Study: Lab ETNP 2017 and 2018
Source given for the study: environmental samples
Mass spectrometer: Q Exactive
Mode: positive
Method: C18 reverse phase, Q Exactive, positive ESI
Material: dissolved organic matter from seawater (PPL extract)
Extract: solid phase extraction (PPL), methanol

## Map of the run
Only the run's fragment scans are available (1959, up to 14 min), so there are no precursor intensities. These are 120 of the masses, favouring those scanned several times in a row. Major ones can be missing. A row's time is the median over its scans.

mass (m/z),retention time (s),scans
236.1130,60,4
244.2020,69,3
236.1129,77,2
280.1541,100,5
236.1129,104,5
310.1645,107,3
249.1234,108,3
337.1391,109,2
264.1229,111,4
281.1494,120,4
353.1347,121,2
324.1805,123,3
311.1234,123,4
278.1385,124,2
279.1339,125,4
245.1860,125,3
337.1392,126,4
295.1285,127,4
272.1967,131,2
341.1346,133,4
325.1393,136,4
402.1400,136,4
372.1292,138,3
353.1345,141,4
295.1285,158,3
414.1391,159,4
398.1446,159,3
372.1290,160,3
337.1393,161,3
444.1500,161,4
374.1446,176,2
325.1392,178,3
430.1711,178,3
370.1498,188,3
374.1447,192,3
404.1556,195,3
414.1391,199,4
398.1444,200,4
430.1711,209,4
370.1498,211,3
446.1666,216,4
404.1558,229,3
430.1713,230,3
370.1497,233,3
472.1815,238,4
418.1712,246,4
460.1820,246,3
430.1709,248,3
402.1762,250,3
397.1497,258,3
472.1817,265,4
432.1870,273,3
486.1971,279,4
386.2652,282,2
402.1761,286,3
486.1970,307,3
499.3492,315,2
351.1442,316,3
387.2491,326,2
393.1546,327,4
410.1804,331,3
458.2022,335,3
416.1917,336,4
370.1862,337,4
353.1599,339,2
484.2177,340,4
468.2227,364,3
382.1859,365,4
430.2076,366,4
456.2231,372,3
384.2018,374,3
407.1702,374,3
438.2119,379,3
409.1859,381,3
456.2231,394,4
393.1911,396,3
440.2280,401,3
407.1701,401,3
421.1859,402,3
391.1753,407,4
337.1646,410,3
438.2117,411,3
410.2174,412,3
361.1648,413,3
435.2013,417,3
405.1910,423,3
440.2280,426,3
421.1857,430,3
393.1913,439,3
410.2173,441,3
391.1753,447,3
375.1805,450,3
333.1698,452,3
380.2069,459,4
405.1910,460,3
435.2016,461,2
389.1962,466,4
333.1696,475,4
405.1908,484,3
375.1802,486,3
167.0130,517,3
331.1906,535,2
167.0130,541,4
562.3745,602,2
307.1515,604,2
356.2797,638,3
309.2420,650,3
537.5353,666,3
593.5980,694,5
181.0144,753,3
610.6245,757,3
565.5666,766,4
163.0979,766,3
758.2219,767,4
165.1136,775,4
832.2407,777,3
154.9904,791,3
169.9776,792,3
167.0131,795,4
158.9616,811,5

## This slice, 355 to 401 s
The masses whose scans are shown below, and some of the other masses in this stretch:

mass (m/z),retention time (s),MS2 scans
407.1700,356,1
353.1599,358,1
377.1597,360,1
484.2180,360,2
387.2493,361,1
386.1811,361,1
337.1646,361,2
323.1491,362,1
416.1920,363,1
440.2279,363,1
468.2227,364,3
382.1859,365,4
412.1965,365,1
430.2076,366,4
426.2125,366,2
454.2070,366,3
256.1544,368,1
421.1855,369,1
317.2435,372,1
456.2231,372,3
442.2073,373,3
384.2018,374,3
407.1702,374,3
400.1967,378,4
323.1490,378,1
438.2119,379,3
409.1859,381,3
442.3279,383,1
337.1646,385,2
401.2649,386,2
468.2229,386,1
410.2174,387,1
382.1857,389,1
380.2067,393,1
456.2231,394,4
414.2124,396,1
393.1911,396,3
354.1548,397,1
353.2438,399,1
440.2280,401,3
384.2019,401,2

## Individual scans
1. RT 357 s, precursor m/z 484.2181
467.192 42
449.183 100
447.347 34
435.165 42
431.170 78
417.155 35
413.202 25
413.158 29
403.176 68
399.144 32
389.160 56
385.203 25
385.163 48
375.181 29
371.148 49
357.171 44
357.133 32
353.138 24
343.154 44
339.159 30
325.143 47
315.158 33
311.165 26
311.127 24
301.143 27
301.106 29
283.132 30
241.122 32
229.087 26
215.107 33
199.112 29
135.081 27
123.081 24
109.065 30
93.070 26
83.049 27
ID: Ion C23H34NO10+, likely [M+NH4]+ of C23H30O10; structure open. Estimated probability 0.93.
Annotated peaks:
  467.192 C23H31O10+
  449.183 C23H29O9+
  435.165 C22H27O9+
  431.170 C23H27O8+
  417.155 C22H25O8+
  413.158 C23H25O7+
  403.176 C22H27O7+
  399.144 C22H23O7+
  389.160 C21H25O7+
  385.163 C22H25O6+
  375.181 C21H27O6+
  371.148 C21H23O6+
  357.171 C21H25O5+
  357.133 C20H21O6+
  353.138 C21H21O5+
  343.154 C20H23O5+
  339.159 C21H23O4+
  325.143 C20H21O4+
  315.158 C19H23O4+
  311.165 C20H23O3+
  301.143 C18H21O4+
  241.122 C16H17O2+
  229.087 C14H13O3+
  215.107 C14H15O2+
  199.112 C14H15O+
  135.081 C9H11O+
  123.081 C8H11O+
  109.065 C7H9O+
  93.070 C7H9+
  83.049 C5H7O+

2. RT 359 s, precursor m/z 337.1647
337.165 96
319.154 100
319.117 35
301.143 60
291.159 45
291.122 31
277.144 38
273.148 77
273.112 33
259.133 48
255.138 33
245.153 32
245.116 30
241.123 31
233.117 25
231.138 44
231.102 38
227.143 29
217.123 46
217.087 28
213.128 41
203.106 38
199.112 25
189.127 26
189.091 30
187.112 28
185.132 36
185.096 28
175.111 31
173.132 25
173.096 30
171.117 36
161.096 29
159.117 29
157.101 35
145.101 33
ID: The ion is C18H25O6+. Estimated probability 1.00.
Annotated peaks:
  337.165 precursor
  319.154 C18H23O5+
  301.143 C18H21O4+
  291.159 C17H23O4+
  291.122 C16H19O5+
  277.144 C16H21O4+
  273.148 C17H21O3+
  273.112 C16H17O4+
  259.133 C16H19O3+
  255.138 C17H19O2+
  245.153 C16H21O2+
  245.116 C15H17O3+
  241.123 C16H17O2+
  233.117 C14H17O3+
  231.138 C15H19O2+
  231.102 C14H15O3+
  227.143 C16H19O+
  217.123 C14H17O2+
  213.128 C15H17O+
  203.106 C13H15O2+
  199.112 C14H15O+
  189.127 C13H17O+
  189.091 C12H13O2+
  187.112 C13H15O+
  185.132 C14H17+
  185.096 C13H13O+
  175.111 C12H15O+
  173.132 C13H17+
  173.096 C12H13O+
  171.117 C13H15+
  161.096 C11H13O+
  159.117 C12H15+
  157.101 C12H13+
  145.101 C11H13+

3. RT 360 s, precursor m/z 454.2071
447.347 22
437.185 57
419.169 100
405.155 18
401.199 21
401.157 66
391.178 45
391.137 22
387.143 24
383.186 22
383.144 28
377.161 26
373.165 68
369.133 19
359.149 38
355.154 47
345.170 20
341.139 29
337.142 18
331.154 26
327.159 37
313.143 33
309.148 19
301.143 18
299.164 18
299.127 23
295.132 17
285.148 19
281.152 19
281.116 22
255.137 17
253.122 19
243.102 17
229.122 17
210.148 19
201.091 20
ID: Ion C22H32NO9+, likely [M+NH4]+ of C22H28O9; structure open. Estimated probability 0.92. Class: Prenol lipids.
Annotated peaks:
  419.169 C22H27O8+
  405.155 C21H25O8+
  387.143 C21H23O7+
  377.161 C20H25O7+
  373.165 C21H25O6+
  369.133 C21H21O6+
  359.149 C20H23O6+
  355.154 C21H23O5+
  345.170 C20H25O5+
  341.139 C20H21O5+
  337.142 C21H21O4+
  331.154 C19H23O5+
  327.159 C20H23O4+
  313.143 C19H21O4+
  309.148 C20H21O3+
  301.143 C18H21O4+
  299.164 C19H23O3+
  295.132 C19H19O3+
  285.148 C18H21O3+
  255.137 C17H19O2+
  243.102 C15H15O3+
  229.122 C15H17O2+
  210.148 C12H20NO2+
  201.091 C13H13O2+

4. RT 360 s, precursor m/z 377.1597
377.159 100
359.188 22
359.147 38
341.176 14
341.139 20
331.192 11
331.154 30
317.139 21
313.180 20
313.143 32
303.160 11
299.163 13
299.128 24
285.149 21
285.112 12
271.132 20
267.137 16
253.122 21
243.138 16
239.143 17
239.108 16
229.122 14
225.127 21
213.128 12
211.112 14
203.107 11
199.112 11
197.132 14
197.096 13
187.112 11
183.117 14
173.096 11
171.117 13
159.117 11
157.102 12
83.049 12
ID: The ion is C20H25O7+. Estimated probability 1.00.
Annotated peaks:
  377.159 precursor
  359.147 C20H23O6+
  341.139 C20H21O5+
  331.154 C19H23O5+
  317.139 C18H21O5+
  313.143 C19H21O4+
  303.160 C18H23O4+
  299.163 C19H23O3+
  299.128 C18H19O4+
  285.149 C18H21O3+
  285.112 C17H17O4+
  271.132 C17H19O3+
  267.137 C18H19O2+
  253.122 C17H17O2+
  243.138 C16H19O2+
  239.143 C17H19O+
  239.108 C16H15O2+
  229.122 C15H17O2+
  225.127 C16H17O+
  213.128 C15H17O+
  211.112 C15H15O+
  203.107 C13H15O2+
  199.112 C14H15O+
  197.132 C15H17+
  197.096 C14H13O+
  187.112 C13H15O+
  183.117 C14H15+
  173.096 C12H13O+
  171.117 C13H15+
  159.117 C12H15+
  157.102 C12H13+
  83.049 C5H7O+

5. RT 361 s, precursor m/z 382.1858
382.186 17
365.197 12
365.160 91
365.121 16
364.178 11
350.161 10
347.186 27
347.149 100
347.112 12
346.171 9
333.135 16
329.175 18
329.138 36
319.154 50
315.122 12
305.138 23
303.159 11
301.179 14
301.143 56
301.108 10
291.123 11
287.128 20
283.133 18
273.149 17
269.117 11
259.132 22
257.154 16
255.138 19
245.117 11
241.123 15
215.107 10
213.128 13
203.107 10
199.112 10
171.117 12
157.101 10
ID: Ion C19H28NO7+, likely [M+NH4]+ of C19H24O7; structure open. Estimated probability 0.97.
Annotated peaks:
  382.186 precursor
  365.160 C19H25O7+
  350.161 C18H24NO6+
  347.149 C19H23O6+
  333.135 C18H21O6+
  329.138 C19H21O5+
  319.154 C18H23O5+
  315.122 C18H19O5+
  305.138 C17H21O5+
  303.159 C18H23O4+
  301.143 C18H21O4+
  301.108 C17H17O5+
  291.123 C16H19O5+
  287.128 C17H19O4+
  283.133 C18H19O3+
  273.149 C17H21O3+
  269.117 C17H17O3+
  259.132 C16H19O3+
  257.154 C17H21O2+
  255.138 C17H19O2+
  245.117 C15H17O3+
  241.123 C16H17O2+
  215.107 C14H15O2+
  213.128 C15H17O+
  203.107 C13H15O2+
  199.112 C14H15O+
  171.117 C13H15+
  157.101 C12H13+

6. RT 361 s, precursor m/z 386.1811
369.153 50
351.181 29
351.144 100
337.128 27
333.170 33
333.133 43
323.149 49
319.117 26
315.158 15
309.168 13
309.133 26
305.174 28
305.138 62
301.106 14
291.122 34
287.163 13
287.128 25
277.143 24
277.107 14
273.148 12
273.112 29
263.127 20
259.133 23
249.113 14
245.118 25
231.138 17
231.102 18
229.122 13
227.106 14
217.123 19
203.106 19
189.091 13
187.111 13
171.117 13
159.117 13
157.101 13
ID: Ion C18H28NO8+, likely [M+NH4]+ of C18H24O8; structure open. Estimated probability 0.98.
Annotated peaks:
  369.153 C18H25O8+
  351.144 C18H23O7+
  337.128 C17H21O7+
  333.133 C18H21O6+
  323.149 C17H23O6+
  319.117 C17H19O6+
  309.133 C16H21O6+
  305.138 C17H21O5+
  301.106 C17H17O5+
  291.122 C16H19O5+
  287.128 C17H19O4+
  277.143 C16H21O4+
  277.107 C15H17O5+
  273.148 C17H21O3+
  273.112 C16H17O4+
  263.127 C15H19O4+
  259.133 C16H19O3+
  249.113 C14H17O4+
  245.118 C15H17O3+
  231.138 C15H19O2+
  229.122 C15H17O2+
  227.106 C15H15O2+
  217.123 C14H17O2+
  203.106 C13H15O2+
  189.091 C12H13O2+
  187.111 C13H15O+
  171.117 C13H15+
  159.117 C12H15+
  157.101 C12H13+

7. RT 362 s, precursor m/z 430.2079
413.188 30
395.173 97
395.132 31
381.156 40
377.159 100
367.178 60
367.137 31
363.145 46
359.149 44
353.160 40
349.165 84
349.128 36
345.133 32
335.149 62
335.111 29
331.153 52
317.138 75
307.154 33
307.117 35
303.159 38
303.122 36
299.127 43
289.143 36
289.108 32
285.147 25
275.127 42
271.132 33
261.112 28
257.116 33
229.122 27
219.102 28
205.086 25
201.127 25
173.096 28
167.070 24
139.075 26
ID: Ion C20H32NO9+, likely [M+NH4]+ of C20H28O9; structure open. Estimated probability 0.97.
Annotated peaks:
  381.156 C19H25O8+
  377.159 C20H25O7+
  367.137 C18H23O8+
  363.145 C19H23O7+
  359.149 C20H23O6+
  353.160 C18H25O7+
  349.165 C19H25O6+
  349.128 C18H21O7+
  345.133 C19H21O6+
  335.149 C18H23O6+
  335.111 C17H19O7+
  331.153 C19H23O5+
  317.138 C18H21O5+
  307.154 C17H23O5+
  303.159 C18H23O4+
  303.122 C17H19O5+
  299.127 C18H19O4+
  289.143 C17H21O4+
  285.147 C18H21O3+
  271.132 C17H19O3+
  229.122 C15H17O2+
  219.102 C13H15O3+
  205.086 C12H13O3+
  201.127 C14H17O+
  173.096 C12H13O+
  167.070 C9H11O3+
  139.075 C8H11O2+

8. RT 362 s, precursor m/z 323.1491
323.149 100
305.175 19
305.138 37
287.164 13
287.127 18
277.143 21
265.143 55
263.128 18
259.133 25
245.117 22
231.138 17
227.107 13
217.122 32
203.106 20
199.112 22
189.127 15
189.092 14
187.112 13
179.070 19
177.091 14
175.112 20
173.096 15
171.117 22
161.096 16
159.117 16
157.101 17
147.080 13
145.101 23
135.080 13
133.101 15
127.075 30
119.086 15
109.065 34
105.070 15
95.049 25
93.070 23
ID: The ion is C17H23O6+. Estimated probability 1.00.
Annotated peaks:
  323.149 precursor
  305.138 C17H21O5+
  287.127 C17H19O4+
  277.143 C16H21O4+
  265.143 C15H21O4+
  263.128 C15H19O4+
  259.133 C16H19O3+
  245.117 C15H17O3+
  231.138 C15H19O2+
  227.107 C15H15O2+
  217.122 C14H17O2+
  203.106 C13H15O2+
  199.112 C14H15O+
  189.127 C13H17O+
  189.092 C12H13O2+
  187.112 C13H15O+
  179.070 C10H11O3+
  177.091 C11H13O2+
  175.112 C12H15O+
  173.096 C12H13O+
  171.117 C13H15+
  161.096 C11H13O+
  159.117 C12H15+
  157.101 C12H13+
  147.080 C10H11O+
  145.101 C11H13+
  135.080 C9H11O+
  133.101 C10H13+
  127.075 C7H11O2+
  119.086 C9H11+
  109.065 C7H9O+
  105.070 C8H9+
  95.049 C6H7O+
  93.070 C7H9+

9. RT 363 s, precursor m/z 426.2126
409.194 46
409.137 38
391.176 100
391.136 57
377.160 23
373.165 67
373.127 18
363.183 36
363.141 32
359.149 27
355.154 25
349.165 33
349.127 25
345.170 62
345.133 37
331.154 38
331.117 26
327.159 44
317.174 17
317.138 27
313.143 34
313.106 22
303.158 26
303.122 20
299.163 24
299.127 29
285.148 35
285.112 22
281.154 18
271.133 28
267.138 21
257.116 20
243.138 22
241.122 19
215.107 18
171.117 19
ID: Ion C21H32NO8+, likely [M+NH4]+ of C21H28O8; structure open. Estimated probability 0.96.
Annotated peaks:
  391.176 C21H27O7+
  377.160 C20H25O7+
  373.165 C21H25O6+
  359.149 C20H23O6+
  355.154 C21H23O5+
  349.165 C19H25O6+
  349.127 C18H21O7+
  345.170 C20H25O5+
  345.133 C19H21O6+
  331.154 C19H23O5+
  331.117 C18H19O6+
  327.159 C20H23O4+
  317.174 C19H25O4+
  317.138 C18H21O5+
  313.143 C19H21O4+
  313.106 C18H17O5+
  303.158 C18H23O4+
  299.163 C19H23O3+
  299.127 C18H19O4+
  285.148 C18H21O3+
  281.154 C19H21O2+
  267.138 C18H19O2+
  243.138 C16H19O2+
  215.107 C14H15O2+
  171.117 C13H15+

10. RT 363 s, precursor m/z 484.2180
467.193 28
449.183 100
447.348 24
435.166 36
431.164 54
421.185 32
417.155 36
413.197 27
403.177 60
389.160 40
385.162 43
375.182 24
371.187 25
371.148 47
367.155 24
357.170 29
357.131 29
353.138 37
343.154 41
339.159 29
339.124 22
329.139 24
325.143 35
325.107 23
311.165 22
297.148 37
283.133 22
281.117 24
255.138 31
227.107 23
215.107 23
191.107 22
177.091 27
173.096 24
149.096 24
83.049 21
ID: Ion C23H34NO10+, likely [M+NH4]+ of C23H30O10; structure open. Estimated probability 0.92.
Annotated peaks:
  467.193 C23H31O10+
  449.183 C23H29O9+
  435.166 C22H27O9+
  421.185 C22H29O8+
  417.155 C22H25O8+
  403.177 C22H27O7+
  389.160 C21H25O7+
  375.182 C21H27O6+
  371.187 C22H27O5+
  371.148 C21H23O6+
  367.155 C22H23O5+
  357.170 C21H25O5+
  353.138 C21H21O5+
  343.154 C20H23O5+
  339.159 C21H23O4+
  339.124 C20H19O5+
  325.143 C20H21O4+
  311.165 C20H23O3+
  255.138 C17H19O2+
  227.107 C15H15O2+
  215.107 C14H15O2+
  191.107 C12H15O2+
  177.091 C11H13O2+
  173.096 C12H13O+
  149.096 C10H13O+
  83.049 C5H7O+

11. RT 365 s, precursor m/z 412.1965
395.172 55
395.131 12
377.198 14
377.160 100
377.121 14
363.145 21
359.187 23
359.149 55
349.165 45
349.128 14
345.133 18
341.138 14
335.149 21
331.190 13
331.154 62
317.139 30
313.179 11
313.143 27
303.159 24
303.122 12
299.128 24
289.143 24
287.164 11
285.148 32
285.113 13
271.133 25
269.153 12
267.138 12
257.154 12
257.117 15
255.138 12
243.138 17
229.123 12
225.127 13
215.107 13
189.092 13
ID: Ion C20H30NO8+, likely [M+NH4]+ of C20H26O8; structure open. Estimated probability 0.98.
Annotated peaks:
  395.172 C20H27O8+
  377.160 C20H25O7+
  363.145 C19H23O7+
  359.149 C20H23O6+
  349.165 C19H25O6+
  349.128 C18H21O7+
  345.133 C19H21O6+
  341.138 C20H21O5+
  335.149 C18H23O6+
  331.154 C19H23O5+
  317.139 C18H21O5+
  313.143 C19H21O4+
  303.159 C18H23O4+
  303.122 C17H19O5+
  299.128 C18H19O4+
  289.143 C17H21O4+
  287.164 C18H23O3+
  285.148 C18H21O3+
  285.113 C17H17O4+
  271.133 C17H19O3+
  269.153 C18H21O2+
  267.138 C18H19O2+
  257.154 C17H21O2+
  255.138 C17H19O2+
  243.138 C16H19O2+
  229.123 C15H17O2+
  225.127 C16H17O+
  215.107 C14H15O2+
  189.092 C12H13O2+

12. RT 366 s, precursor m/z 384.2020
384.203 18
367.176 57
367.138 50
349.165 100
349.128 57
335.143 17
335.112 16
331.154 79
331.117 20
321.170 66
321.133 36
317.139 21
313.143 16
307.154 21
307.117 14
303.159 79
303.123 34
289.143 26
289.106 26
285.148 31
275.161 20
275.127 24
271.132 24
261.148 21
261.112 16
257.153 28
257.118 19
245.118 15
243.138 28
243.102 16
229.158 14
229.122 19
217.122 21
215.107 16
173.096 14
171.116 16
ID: Ion C19H30NO7+, likely [M+NH4]+ of C19H26O7; structure open. Estimated probability 0.97.
Annotated peaks:
  384.203 precursor
  367.176 C19H27O7+
  349.165 C19H25O6+
  331.154 C19H23O5+
  321.170 C18H25O5+
  321.133 C17H21O6+
  317.139 C18H21O5+
  313.143 C19H21O4+
  307.154 C17H23O5+
  307.117 C16H19O6+
  303.159 C18H23O4+
  303.123 C17H19O5+
  289.143 C17H21O4+
  289.106 C16H17O5+
  285.148 C18H21O3+
  275.127 C16H19O4+
  271.132 C17H19O3+
  261.148 C16H21O3+
  257.153 C17H21O2+
  257.118 C16H17O3+
  243.138 C16H19O2+
  229.158 C16H21O+
  217.122 C14H17O2+
  173.096 C12H13O+
  171.116 C13H15+

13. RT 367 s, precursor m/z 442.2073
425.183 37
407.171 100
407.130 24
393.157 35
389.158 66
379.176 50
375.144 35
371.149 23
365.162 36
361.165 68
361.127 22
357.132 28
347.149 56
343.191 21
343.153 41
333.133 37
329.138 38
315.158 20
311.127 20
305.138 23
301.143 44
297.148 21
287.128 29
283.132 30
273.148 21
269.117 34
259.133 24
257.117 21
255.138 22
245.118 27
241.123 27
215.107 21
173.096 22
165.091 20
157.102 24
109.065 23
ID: Ion C21H32NO9+, likely [M+NH4]+ of C21H28O9; structure open. Estimated probability 0.97.
Annotated peaks:
  407.171 C21H27O8+
  389.158 C21H25O7+
  379.176 C20H27O7+
  375.144 C20H23O7+
  371.149 C21H23O6+
  361.165 C20H25O6+
  361.127 C19H21O7+
  357.132 C20H21O6+
  347.149 C19H23O6+
  343.153 C20H23O5+
  333.133 C18H21O6+
  329.138 C19H21O5+
  315.158 C19H23O4+
  311.127 C19H19O4+
  305.138 C17H21O5+
  301.143 C18H21O4+
  297.148 C19H21O3+
  283.132 C18H19O3+
  273.148 C17H21O3+
  259.133 C16H19O3+
  245.118 C15H17O3+
  241.123 C16H17O2+
  215.107 C14H15O2+
  173.096 C12H13O+
  165.091 C10H13O2+
  157.102 C12H13+
  109.065 C7H9O+

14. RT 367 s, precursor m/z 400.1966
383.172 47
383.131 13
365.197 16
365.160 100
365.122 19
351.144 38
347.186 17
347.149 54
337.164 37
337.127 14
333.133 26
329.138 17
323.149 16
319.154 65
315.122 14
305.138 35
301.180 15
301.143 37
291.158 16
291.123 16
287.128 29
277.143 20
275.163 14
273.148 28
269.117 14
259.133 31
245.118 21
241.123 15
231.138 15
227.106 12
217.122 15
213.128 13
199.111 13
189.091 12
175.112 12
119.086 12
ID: Ion C19H30NO8+, likely [M+NH4]+ of C19H26O8; structure open. Estimated probability 0.97.
Annotated peaks:
  365.160 C19H25O7+
  351.144 C18H23O7+
  347.149 C19H23O6+
  337.164 C18H25O6+
  337.127 C17H21O7+
  333.133 C18H21O6+
  329.138 C19H21O5+
  323.149 C17H23O6+
  319.154 C18H23O5+
  315.122 C18H19O5+
  305.138 C17H21O5+
  301.143 C18H21O4+
  291.158 C17H23O4+
  291.123 C16H19O5+
  287.128 C17H19O4+
  277.143 C16H21O4+
  275.163 C17H23O3+
  273.148 C17H21O3+
  269.117 C17H17O3+
  259.133 C16H19O3+
  241.123 C16H17O2+
  231.138 C15H19O2+
  217.122 C14H17O2+
  213.128 C15H17O+
  199.111 C14H15O+
  189.091 C12H13O2+
  175.112 C12H15O+
  119.086 C9H11+

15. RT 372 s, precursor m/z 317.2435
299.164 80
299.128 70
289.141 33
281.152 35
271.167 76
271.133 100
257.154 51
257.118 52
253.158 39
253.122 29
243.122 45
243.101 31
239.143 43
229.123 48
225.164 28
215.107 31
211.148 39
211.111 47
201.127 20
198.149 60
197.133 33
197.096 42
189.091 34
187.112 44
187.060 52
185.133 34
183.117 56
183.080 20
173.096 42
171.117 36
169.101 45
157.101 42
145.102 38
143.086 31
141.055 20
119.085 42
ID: Unknown.

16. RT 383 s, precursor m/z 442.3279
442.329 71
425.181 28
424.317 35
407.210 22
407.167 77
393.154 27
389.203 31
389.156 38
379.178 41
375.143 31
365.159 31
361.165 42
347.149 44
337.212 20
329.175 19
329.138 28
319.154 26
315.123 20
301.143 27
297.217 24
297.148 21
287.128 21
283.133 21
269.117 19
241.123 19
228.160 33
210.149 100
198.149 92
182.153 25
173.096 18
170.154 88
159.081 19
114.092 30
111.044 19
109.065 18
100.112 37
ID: Ion C23H44N3O5+, likely [M+H]+ of C23H43N3O5; structure open. Some main peaks are unassigned, so the spectrum may be mixed.

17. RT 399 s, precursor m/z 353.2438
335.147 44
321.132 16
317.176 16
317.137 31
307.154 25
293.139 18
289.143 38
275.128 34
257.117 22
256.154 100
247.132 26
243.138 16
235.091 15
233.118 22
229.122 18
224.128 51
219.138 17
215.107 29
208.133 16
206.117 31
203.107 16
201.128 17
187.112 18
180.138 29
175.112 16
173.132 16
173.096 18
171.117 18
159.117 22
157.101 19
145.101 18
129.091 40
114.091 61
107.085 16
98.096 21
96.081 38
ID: Best ion formula, uncertain: C19H33N2O4+. Estimated probability 0.59.
Annotated peaks:
  256.154 C13H22NO4+
  243.138 C16H19O2+
  224.128 C12H18NO3+
  219.138 C14H19O2+
  208.133 C12H18NO2+
  206.117 C12H16NO2+
  187.112 C13H15O+
  180.138 C11H18NO+
  175.112 C12H15O+
  173.132 C13H17+
  173.096 C12H13O+
  171.117 C13H15+
  159.117 C12H15+
  157.101 C12H13+
  145.101 C11H13+
  129.091 C7H13O2+
  114.091 C6H12NO+
  107.085 C8H11+
  98.096 C6H12N+
  96.081 C6H10N+

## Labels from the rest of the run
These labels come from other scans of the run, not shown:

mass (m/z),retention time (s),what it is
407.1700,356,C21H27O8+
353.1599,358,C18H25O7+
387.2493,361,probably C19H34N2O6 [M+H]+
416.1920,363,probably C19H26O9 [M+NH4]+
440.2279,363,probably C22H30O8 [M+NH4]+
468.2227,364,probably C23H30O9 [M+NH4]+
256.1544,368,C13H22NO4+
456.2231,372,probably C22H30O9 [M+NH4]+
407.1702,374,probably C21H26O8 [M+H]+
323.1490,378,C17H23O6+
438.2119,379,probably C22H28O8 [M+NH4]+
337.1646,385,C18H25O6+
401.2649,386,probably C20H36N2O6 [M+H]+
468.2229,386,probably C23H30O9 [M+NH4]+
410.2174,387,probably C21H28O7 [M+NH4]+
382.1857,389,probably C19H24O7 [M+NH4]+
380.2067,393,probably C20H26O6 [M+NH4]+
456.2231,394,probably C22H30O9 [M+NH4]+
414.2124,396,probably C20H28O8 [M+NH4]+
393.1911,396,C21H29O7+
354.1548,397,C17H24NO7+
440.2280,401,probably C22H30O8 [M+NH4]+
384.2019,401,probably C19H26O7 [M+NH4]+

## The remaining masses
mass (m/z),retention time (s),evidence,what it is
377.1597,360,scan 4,C20H25O7+
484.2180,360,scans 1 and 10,probably C23H30O10 [M+NH4]+
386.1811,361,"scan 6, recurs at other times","probably C18H24O8 [M+NH4]+ (perhaps background, or a peak's tail)"
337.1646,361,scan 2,C18H25O6+
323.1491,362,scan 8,C17H23O6+
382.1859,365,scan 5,probably C19H24O7 [M+NH4]+
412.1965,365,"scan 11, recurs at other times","probably C20H26O8 [M+NH4]+ (perhaps background, or a peak's tail)"
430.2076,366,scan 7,probably C20H28O9 [M+NH4]+
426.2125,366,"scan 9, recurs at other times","probably C21H28O8 [M+NH4]+ (perhaps background, or a peak's tail)"
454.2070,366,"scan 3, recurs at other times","probably C22H28O9 [M+NH4]+ (perhaps background, or a peak's tail)"
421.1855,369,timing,probably [M+H-H2O]+ of the molecule that gives 456.2231 (C22H30O9)
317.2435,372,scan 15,unlabelled
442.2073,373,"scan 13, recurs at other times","probably C21H28O9 [M+NH4]+ (perhaps background, or a peak's tail)"
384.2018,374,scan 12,probably C19H26O7 [M+NH4]+
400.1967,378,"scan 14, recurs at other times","probably C19H26O8 [M+NH4]+ (perhaps background, or a peak's tail)"
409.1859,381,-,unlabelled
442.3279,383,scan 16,probably C23H43N3O5 [M+H]+ (the spectrum may be mixed)
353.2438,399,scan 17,tentatively C19H33N2O4+

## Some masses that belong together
- At 372 s, 2 masses probably come from one molecule, C22H30O9: 456.2231 [M+NH4]+ and 421.1855 [M+H-H2O]+.